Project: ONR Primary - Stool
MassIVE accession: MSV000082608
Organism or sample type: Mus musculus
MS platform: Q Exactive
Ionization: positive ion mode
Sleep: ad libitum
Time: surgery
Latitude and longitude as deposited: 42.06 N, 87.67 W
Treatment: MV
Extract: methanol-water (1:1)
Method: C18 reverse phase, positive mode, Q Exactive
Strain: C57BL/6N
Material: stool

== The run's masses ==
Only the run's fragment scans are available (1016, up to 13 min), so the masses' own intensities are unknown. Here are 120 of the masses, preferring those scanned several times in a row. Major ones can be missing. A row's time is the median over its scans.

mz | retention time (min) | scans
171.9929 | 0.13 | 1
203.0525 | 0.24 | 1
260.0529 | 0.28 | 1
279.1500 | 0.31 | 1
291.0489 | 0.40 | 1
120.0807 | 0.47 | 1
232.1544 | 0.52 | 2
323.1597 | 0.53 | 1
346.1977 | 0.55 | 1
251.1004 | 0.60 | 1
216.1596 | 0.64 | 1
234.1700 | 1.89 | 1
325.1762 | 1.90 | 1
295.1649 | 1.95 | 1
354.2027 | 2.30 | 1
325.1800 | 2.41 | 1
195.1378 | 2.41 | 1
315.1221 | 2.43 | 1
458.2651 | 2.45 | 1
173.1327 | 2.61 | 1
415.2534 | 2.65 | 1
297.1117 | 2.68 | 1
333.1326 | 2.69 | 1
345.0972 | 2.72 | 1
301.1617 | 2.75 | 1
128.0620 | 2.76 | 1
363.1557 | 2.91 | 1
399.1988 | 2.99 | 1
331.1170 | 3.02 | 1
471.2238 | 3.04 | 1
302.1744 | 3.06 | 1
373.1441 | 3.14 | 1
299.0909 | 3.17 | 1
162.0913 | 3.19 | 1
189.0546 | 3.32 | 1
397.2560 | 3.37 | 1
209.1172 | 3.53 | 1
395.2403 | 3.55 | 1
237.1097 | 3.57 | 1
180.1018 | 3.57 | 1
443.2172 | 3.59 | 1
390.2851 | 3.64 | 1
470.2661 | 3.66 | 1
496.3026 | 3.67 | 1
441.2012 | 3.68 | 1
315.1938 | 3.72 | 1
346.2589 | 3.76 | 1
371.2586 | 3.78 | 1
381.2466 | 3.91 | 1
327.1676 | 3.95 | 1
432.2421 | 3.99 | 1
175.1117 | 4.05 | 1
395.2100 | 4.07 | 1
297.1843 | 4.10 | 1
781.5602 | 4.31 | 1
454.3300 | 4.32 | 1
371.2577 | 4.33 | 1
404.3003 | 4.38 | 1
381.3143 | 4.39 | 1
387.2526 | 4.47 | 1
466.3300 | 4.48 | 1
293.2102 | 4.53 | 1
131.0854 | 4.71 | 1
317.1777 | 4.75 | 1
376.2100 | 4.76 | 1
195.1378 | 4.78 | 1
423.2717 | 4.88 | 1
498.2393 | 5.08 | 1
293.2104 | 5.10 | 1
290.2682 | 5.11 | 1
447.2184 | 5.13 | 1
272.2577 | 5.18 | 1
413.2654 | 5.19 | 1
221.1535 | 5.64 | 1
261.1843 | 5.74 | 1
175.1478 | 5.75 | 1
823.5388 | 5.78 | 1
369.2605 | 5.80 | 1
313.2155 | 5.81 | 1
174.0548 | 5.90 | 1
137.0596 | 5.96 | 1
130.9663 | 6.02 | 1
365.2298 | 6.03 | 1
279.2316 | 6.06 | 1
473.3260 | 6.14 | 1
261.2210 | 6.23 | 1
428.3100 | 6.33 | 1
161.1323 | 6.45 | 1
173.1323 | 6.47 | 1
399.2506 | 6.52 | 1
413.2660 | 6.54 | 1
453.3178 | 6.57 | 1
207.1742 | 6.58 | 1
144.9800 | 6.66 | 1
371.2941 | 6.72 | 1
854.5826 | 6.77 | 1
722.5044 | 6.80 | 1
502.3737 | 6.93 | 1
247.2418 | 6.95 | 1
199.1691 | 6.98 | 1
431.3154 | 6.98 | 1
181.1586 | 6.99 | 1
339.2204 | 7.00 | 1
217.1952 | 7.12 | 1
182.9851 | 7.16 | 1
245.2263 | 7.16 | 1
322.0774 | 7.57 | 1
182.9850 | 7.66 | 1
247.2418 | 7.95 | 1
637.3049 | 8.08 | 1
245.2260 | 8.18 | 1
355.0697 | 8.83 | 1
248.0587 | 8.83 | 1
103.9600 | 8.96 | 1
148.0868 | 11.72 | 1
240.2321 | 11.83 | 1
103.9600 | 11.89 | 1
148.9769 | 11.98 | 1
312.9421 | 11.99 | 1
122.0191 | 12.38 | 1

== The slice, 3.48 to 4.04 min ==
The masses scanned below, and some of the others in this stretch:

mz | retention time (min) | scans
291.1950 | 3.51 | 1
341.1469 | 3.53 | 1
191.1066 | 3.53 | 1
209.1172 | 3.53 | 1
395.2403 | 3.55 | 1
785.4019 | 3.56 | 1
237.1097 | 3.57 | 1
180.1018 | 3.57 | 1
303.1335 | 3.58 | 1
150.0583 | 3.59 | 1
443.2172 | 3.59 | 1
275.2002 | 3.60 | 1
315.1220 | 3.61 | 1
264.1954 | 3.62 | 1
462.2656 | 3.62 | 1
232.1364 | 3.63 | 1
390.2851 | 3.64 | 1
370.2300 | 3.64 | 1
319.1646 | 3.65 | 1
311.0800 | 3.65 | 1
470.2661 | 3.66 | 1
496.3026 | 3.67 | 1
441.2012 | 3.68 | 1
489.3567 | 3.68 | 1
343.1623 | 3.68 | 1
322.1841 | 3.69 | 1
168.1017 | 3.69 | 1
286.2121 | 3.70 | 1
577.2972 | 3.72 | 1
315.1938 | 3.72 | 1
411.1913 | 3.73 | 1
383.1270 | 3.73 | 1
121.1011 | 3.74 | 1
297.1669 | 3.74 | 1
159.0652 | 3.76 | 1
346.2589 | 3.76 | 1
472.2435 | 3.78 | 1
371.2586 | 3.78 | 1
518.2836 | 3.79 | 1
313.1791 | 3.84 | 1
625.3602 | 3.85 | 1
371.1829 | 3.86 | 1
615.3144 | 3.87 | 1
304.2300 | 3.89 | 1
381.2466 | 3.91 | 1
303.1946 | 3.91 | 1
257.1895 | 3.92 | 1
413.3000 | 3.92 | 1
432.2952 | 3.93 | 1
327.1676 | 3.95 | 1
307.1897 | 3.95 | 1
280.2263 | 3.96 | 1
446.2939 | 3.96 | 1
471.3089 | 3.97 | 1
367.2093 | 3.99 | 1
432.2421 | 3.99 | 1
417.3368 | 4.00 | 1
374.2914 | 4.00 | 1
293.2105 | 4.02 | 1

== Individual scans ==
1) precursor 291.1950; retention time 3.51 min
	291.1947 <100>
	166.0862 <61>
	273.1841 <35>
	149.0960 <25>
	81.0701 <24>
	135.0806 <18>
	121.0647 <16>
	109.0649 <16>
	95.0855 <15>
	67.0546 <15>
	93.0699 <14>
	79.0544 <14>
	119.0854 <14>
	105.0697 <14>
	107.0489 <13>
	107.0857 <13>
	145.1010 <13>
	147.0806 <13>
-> The ion is C18H27O3+. Estimated probability 0.97.
Assigned peaks:
- 291.1947 C18H27O3+ precursor
- 273.1841 C18H25O2+ loss of H2O
- 149.0960 C10H13O+
- 147.0806 C10H11O+
- 145.1010 C11H13+
- 135.0806 C9H11O+
- 121.0647 C8H9O+
- 119.0854 C9H11+
- 109.0649 C7H9O+
- 107.0857 C8H11+
- 107.0489 C7H7O+
- 105.0697 C8H9+
- 95.0855 C7H11+
- 93.0699 C7H9+
- 81.0701 C6H9+
- 79.0544 C6H7+
- 67.0546 C5H7+

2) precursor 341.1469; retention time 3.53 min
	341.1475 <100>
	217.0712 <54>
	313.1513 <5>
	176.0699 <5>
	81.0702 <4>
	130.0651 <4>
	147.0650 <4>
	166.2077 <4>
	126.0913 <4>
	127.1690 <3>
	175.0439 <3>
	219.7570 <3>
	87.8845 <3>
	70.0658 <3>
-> Ion C17H22N2NaO4+, likely [M+Na]+ of C17H22N2O4; structure open. A better scan would help confirm this. Estimated probability 0.72.
Assigned peaks:
- 341.1475 C17H22N2NaO4+ precursor
- 313.1513 C16H22N2NaO3+ loss of CO
- 217.0712 C10H12NNaO3+•
- 176.0699 C10H10NO2+
- 147.0650 C6H11O4+
- 130.0651 C9H8N+
- 126.0913 C7H12NO+
- 81.0702 C6H9+
- 70.0658 C4H8N+

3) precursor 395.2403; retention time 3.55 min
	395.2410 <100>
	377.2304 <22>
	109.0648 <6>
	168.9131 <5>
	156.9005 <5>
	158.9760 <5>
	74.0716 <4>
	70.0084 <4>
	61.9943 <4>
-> Tentative composition C20H36NaO6+.

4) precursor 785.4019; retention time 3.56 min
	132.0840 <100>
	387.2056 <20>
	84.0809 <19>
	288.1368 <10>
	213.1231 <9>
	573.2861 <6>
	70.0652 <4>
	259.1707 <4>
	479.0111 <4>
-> Ion C38H57N8O8S+, likely [M+H]+ of C38H56N8O8S; structure open. Estimated probability 0.76.
Chance of each structure for C38H56N8O8S [M+H]+:
- CSCCC(C(=O)NC(CCC(N)=O)C(=O)NC(C(=O)NC(Cc1c[nH]c2ccccc12)C(=O)N1CCCC1C(=O)N1CCCC1C(=O)O)C(C)C)N(C)C (in silico), p=0.10
- something else, p=0.90
Assigned peaks:
- 259.1707 C10H23N6S+
- 132.0840 C6H14NS+
- 84.0809 C5H10N+
- 70.0652 C4H8N+

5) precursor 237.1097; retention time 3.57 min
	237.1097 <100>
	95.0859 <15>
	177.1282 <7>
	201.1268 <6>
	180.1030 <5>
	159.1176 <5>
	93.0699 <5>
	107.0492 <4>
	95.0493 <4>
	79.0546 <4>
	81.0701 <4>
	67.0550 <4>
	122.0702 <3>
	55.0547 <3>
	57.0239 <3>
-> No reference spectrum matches. No confident formula. Small ions: 95.0859 C7H11+, 95.0493 C6H7O+, 93.0699 C7H9+, 81.0701 C6H9+, 79.0546 C6H7+, 67.0550 C5H7+, 55.0547 C4H7+.

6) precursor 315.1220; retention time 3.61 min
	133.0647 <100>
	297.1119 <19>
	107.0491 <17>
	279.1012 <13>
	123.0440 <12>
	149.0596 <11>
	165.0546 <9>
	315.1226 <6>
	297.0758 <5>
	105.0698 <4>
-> Ion C18H19O5+, likely [M+H]+ of C18H18O5; structure open. Estimated probability 0.99. Likely class: Furanoid lignans.
Chance of each structure for C18H18O5 [M+H]+:
- 5-Hydroxyenterolactone, O=C1OCC(Cc2cccc(O)c2)C1Cc1cc(O)cc(O)c1, p=0.26
- 4'-Hydroxyenterolactone, O=C1OCC(Cc2ccc(O)c(O)c2)C1Cc1cccc(O)c1, p=0.10
- 4-Hydroxyenterolactone, O=C1OCC(Cc2cccc(O)c2)C1Cc1ccc(O)c(O)c1, p=0.08
- 6'-Hydroxyenterolactone, O=C1OCC(Cc2cc(O)ccc2O)C1Cc1cccc(O)c1, p=0.04
- 6-Hydroxyenterolactone, O=C1OCC(Cc2cccc(O)c2)C1Cc1cc(O)ccc1O, p=0.04
- something else, p=0.48
Assigned peaks:
- 315.1226 C18H19O5+ precursor
- 297.1119 C18H17O4+ loss of H2O
- 279.1012 C18H15O3+ loss of 2 H2O
- 165.0546 C9H9O3+
- 149.0596 C9H9O2+
- 133.0647 C9H9O+
- 123.0440 C7H7O2+
- 107.0491 C7H7O+
- 105.0698 C8H9+

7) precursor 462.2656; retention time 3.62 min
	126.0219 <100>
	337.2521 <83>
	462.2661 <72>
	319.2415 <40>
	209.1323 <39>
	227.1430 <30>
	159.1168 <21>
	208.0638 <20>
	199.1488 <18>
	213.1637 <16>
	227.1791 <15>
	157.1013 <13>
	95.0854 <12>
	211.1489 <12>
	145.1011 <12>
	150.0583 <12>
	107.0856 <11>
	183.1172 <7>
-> Tentative composition C26H40NO4S+. Estimated probability 0.64.
Assigned peaks:
- 462.2661 C26H40NO4S+ precursor
- 337.2521 C24H33O+
- 319.2415 C24H31+
- 227.1791 C17H23+
- 227.1430 C16H19O+
- 213.1637 C16H21+
- 211.1489 C16H19+
- 209.1323 C16H17+
- 208.0638 C7H14NO4S+
- 199.1488 C15H19+
- 183.1172 C14H15+
- 159.1168 C12H15+
- 157.1013 C12H13+
- 150.0583 C5H12NO2S+
- 145.1011 C11H13+
- 126.0219 C2H8NO3S+
- 107.0856 C8H11+
- 95.0854 C7H11+

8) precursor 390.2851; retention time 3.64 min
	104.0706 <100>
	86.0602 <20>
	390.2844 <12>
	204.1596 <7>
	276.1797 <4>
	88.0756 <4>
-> Tentative composition C20H40NO6+. Another ion of the same compound would help confirm this. Estimated probability 0.60.
Assigned peaks:
- 390.2844 C20H40NO6+ precursor
- 276.1797 C13H26NO5+
- 204.1596 C10H22NO3+

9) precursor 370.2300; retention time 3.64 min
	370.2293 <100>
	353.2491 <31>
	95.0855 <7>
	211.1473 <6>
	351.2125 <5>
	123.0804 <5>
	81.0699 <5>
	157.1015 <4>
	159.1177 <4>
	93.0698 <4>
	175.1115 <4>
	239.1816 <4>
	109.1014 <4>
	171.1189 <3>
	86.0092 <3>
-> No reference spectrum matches. No confident formula. Small ions: 157.1015 C12H13+, 123.0804 C8H11O+, 109.1014 C8H13+, 95.0855 C7H11+, 93.0698 C7H9+, 81.0699 C6H9+.

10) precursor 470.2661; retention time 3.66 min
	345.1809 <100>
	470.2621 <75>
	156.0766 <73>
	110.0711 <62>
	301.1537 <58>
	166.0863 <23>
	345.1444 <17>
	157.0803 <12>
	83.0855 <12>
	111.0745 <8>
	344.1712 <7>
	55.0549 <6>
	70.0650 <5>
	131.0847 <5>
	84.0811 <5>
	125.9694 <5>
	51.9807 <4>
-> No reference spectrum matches. No confident formula. Small ions: 156.0766 C6H10N3O2+, 110.0711 C5H8N3+, 84.0811 C5H10N+, 83.0855 C6H11+, 70.0650 C4H8N+, 55.0549 C4H7+. Possible markers: 110.0711 (histidine immonium).

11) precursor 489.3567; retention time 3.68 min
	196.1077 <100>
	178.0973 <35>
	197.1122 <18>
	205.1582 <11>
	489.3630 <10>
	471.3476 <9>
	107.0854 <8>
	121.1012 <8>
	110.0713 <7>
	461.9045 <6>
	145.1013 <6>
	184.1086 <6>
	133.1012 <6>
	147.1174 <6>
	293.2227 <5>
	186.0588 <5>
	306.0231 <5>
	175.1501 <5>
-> The ion is C30H49O5+. A better scan would help confirm this.

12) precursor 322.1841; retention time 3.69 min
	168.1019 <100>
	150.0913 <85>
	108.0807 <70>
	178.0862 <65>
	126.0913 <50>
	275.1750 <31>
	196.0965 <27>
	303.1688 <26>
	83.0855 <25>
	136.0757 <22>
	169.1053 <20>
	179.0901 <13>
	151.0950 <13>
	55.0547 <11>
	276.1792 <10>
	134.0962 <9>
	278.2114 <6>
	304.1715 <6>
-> Tentative composition C17H25N2O4+. What was isolated is the M+1 isotope of that ion. Estimated probability 0.74.

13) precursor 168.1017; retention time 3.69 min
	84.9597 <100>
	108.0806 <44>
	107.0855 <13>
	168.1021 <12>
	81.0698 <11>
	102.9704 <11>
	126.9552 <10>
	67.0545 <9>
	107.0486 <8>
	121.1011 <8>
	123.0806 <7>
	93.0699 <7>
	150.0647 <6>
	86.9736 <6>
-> Tentative composition C9H14NO2+. Much of the strong signal is not assigned to this ion.

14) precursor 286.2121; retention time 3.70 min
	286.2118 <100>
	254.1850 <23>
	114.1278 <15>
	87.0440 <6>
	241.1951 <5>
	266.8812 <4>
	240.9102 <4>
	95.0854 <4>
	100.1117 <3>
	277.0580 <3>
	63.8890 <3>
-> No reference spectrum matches. No confident formula. Neutral losses: CH4O to 254.1850. Small ions: 114.1278 C7H16N+, 100.1117 C6H14N+, 95.0854 C7H11+, 87.0440 C4H7O2+.

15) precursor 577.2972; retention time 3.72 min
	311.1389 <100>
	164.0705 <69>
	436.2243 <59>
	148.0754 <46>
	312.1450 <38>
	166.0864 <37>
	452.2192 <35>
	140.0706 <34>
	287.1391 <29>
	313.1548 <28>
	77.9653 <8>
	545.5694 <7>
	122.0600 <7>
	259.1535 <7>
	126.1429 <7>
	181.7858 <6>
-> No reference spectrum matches. No confident formula. Small ions: 140.0706 C7H10NO2+, 122.0600 C7H8NO+.

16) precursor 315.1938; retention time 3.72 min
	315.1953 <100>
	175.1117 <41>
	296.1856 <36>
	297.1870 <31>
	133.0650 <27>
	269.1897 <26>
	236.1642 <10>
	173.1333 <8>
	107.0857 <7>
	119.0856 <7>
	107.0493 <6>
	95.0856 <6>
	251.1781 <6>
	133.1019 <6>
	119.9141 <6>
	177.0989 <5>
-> Tentative composition C20H27O3+. A better scan would help confirm this. Estimated probability 0.78.
Assigned peaks:
- 315.1953 C20H27O3+ precursor
- 269.1897 C19H25O+ loss of CH2O2
- 175.1117 C12H15O+
- 173.1333 C13H17+
- 133.1019 C10H13+
- 133.0650 C9H9O+
- 119.0856 C9H11+
- 107.0857 C8H11+
- 107.0493 C7H7O+
- 95.0856 C7H11+

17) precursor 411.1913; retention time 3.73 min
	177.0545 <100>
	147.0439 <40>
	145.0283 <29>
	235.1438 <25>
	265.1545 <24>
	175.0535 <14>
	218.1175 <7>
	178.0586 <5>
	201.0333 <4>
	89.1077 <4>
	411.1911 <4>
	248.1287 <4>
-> [M+H]+ of C23H26N2O5, probably COc1cc(C=CC(=O)NCCCCNC(=O)C=Cc2ccc(O)cc2)ccc1O. Estimated probability 0.71. Likely class: Cinnamic acids and derivatives.
Chance of each structure for C23H26N2O5 [M+H]+:
- COc1cc(C=CC(=O)NCCCCNC(=O)C=Cc2ccc(O)cc2)ccc1O, p=0.71
- Coumaroyl feruloylputrescine, COc1cc(C=CC(=O)N(CCCCN)C(=O)C=Cc2ccc(O)cc2)ccc1O, p=0.04
- something else, p=0.25
Assigned peaks:
- 411.1911 C23H27N2O5+ precursor
- 265.1545 C14H21N2O3+
- 248.1287 C14H18NO3+ (piece *CCCCNC(=O)C=Cc1ccc(O)c(OC)c1)
- 235.1438 C13H19N2O2+ (piece *NCCCCNC(=O)C=Cc1ccc(O)cc1)
- 218.1175 C13H16NO2+ (piece *CCCCNC(=O)C=Cc1ccc(O)cc1)
- 177.0545 C10H9O3+ feruloyl acylium
- 147.0439 C9H7O2+ coumaroyl acylium
- 145.0283 C9H5O2+
- 89.1077 C4H13N2+

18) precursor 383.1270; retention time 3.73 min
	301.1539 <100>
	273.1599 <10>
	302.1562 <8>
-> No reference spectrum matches. Candidate ion formulas, none certain: C17H23N2O6S+ 0.62. Top candidate: [M+H]+ of C17H22N2O6S. Under C17H23N2O6S+: peaks explained: 301.1539 C17H21N2O3+, 273.1599 C16H21N2O2+.

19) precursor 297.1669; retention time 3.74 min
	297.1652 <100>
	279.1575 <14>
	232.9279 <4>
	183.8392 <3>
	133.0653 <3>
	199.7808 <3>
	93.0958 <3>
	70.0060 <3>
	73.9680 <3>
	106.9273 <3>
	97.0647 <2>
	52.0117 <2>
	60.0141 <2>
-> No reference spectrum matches. No confident formula. Neutral losses: H2O to 279.1575. Small ions: 97.0647 C6H9O+.

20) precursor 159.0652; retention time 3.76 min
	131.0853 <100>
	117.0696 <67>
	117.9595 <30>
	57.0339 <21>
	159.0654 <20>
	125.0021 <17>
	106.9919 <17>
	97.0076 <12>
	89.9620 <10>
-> Tentative composition C7H11O4+. A better scan would help confirm this.

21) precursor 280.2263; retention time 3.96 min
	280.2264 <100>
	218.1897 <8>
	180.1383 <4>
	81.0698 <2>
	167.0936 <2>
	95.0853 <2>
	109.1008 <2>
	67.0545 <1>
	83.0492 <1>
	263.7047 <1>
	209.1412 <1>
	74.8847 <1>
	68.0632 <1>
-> Tentative composition C17H30NO2+. Estimated probability 0.65.
Assigned peaks:
- 280.2264 C17H30NO2+ precursor
- 218.1897 C15H24N+ loss of C2H6O2
- 209.1412 C12H19NO2+•
- 180.1383 C11H18NO+
- 167.0936 C9H13NO2+•
- 109.1008 C8H13+
- 95.0853 C7H11+
- 83.0492 C5H7O+
- 81.0698 C6H9+
- 67.0545 C5H7+

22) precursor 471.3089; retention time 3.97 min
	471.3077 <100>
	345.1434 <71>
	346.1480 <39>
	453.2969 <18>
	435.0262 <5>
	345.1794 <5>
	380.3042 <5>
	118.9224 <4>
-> Tentative composition C29H43O5+. A better scan would help confirm this.

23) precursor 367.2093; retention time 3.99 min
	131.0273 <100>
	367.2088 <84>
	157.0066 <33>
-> Tentative composition C18H32NaO6+. A better scan would help confirm this. Much of the strong signal is not assigned to this ion.

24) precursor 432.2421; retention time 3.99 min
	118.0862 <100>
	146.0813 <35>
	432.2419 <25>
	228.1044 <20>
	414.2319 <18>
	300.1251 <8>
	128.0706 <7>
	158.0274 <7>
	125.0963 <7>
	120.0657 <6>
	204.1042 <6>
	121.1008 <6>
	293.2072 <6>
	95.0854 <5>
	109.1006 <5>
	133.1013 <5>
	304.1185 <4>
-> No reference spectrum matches. Candidate ion formulas, none certain: C21H38NO6S+ 0.21. Neutral losses: H2O to 414.2319. Small ions: 146.0813 C6H12NO3+, 128.0706 C6H10NO2+, 125.0963 C8H13O+, 121.1008 C9H13+, 120.0657 C4H10NO3+, 118.0862 C5H12NO2+, 109.1006 C8H13+, 95.0854 C7H11+.

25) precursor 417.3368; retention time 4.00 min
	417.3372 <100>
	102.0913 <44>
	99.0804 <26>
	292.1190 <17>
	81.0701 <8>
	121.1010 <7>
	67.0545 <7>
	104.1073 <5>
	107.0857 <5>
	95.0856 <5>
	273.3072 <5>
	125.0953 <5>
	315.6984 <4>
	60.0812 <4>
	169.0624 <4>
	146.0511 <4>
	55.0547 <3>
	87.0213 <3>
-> Tentative composition C27H45O3+. A better scan would help confirm this.

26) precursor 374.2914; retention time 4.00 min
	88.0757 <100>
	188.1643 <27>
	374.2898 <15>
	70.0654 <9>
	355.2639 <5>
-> Ion C20H40NO5+, likely [M+H]+ of C20H39NO5; structure open. Estimated probability 0.83.
Assigned peaks:
- 374.2898 C20H40NO5+ precursor
- 188.1643 C10H22NO2+
- 88.0757 C4H10NO+
- 70.0654 C4H8N+

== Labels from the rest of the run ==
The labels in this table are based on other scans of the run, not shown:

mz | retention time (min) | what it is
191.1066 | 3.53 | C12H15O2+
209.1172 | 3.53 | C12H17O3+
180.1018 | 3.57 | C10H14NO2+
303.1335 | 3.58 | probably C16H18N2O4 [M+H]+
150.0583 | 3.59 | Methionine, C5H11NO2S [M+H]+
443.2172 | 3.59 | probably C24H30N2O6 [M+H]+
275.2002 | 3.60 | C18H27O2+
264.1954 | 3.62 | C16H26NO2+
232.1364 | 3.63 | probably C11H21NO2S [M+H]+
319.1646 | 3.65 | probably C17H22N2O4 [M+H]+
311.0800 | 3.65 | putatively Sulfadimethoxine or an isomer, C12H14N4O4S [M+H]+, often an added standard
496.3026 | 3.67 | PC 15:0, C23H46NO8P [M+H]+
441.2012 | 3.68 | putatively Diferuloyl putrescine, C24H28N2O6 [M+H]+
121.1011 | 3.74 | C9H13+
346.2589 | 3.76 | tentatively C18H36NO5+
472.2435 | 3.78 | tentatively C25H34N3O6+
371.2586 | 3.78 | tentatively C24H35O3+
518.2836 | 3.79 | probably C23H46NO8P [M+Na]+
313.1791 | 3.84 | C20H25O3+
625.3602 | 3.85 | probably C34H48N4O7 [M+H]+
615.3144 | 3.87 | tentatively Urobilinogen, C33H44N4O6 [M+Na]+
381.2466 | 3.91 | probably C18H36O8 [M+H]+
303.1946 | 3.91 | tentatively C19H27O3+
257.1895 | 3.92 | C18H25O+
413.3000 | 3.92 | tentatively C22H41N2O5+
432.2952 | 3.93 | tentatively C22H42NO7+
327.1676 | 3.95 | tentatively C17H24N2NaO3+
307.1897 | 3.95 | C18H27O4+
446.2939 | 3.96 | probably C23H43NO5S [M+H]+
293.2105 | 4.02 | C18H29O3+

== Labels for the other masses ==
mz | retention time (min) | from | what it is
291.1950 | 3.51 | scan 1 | C18H27O3+
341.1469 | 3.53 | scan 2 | probably C17H22N2O4 [M+Na]+
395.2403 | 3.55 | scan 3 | tentatively C20H36NaO6+
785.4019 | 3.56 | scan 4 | probably C38H56N8O8S [M+H]+
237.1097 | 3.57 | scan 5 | no label
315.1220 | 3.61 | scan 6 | probably C18H18O5 [M+H]+
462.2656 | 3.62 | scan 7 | tentatively C26H40NO4S+
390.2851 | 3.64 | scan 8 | tentatively C20H40NO6+
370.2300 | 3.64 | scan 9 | no label
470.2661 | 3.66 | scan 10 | no label
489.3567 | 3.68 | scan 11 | probably C30H49O5+
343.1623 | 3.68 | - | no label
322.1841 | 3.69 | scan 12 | perhaps an isotope peak of C17H25N2O4+
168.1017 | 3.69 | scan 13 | tentatively C9H14NO2+ (the spectrum may be mixed)
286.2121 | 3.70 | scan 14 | no label
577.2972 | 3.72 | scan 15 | no label
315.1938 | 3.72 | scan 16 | tentatively C20H27O3+
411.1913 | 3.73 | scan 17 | likely COc1cc(C=CC(=O)NCCCCNC(=O)C=Cc2ccc(O)cc2)ccc1O, C23H26N2O5 [M+H]+
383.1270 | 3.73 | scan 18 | no label
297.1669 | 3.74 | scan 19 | no label
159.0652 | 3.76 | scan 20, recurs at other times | tentatively C7H11O4+ (perhaps background, or a peak's tail)
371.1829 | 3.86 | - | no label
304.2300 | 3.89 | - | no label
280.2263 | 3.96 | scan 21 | tentatively C17H30NO2+
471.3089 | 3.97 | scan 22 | tentatively C29H43O5+
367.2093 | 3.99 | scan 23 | tentatively C18H32NaO6+ (the spectrum may be mixed)
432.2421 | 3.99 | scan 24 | no label
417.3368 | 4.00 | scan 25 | tentatively C27H45O3+
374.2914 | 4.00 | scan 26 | probably C20H39NO5 [M+H]+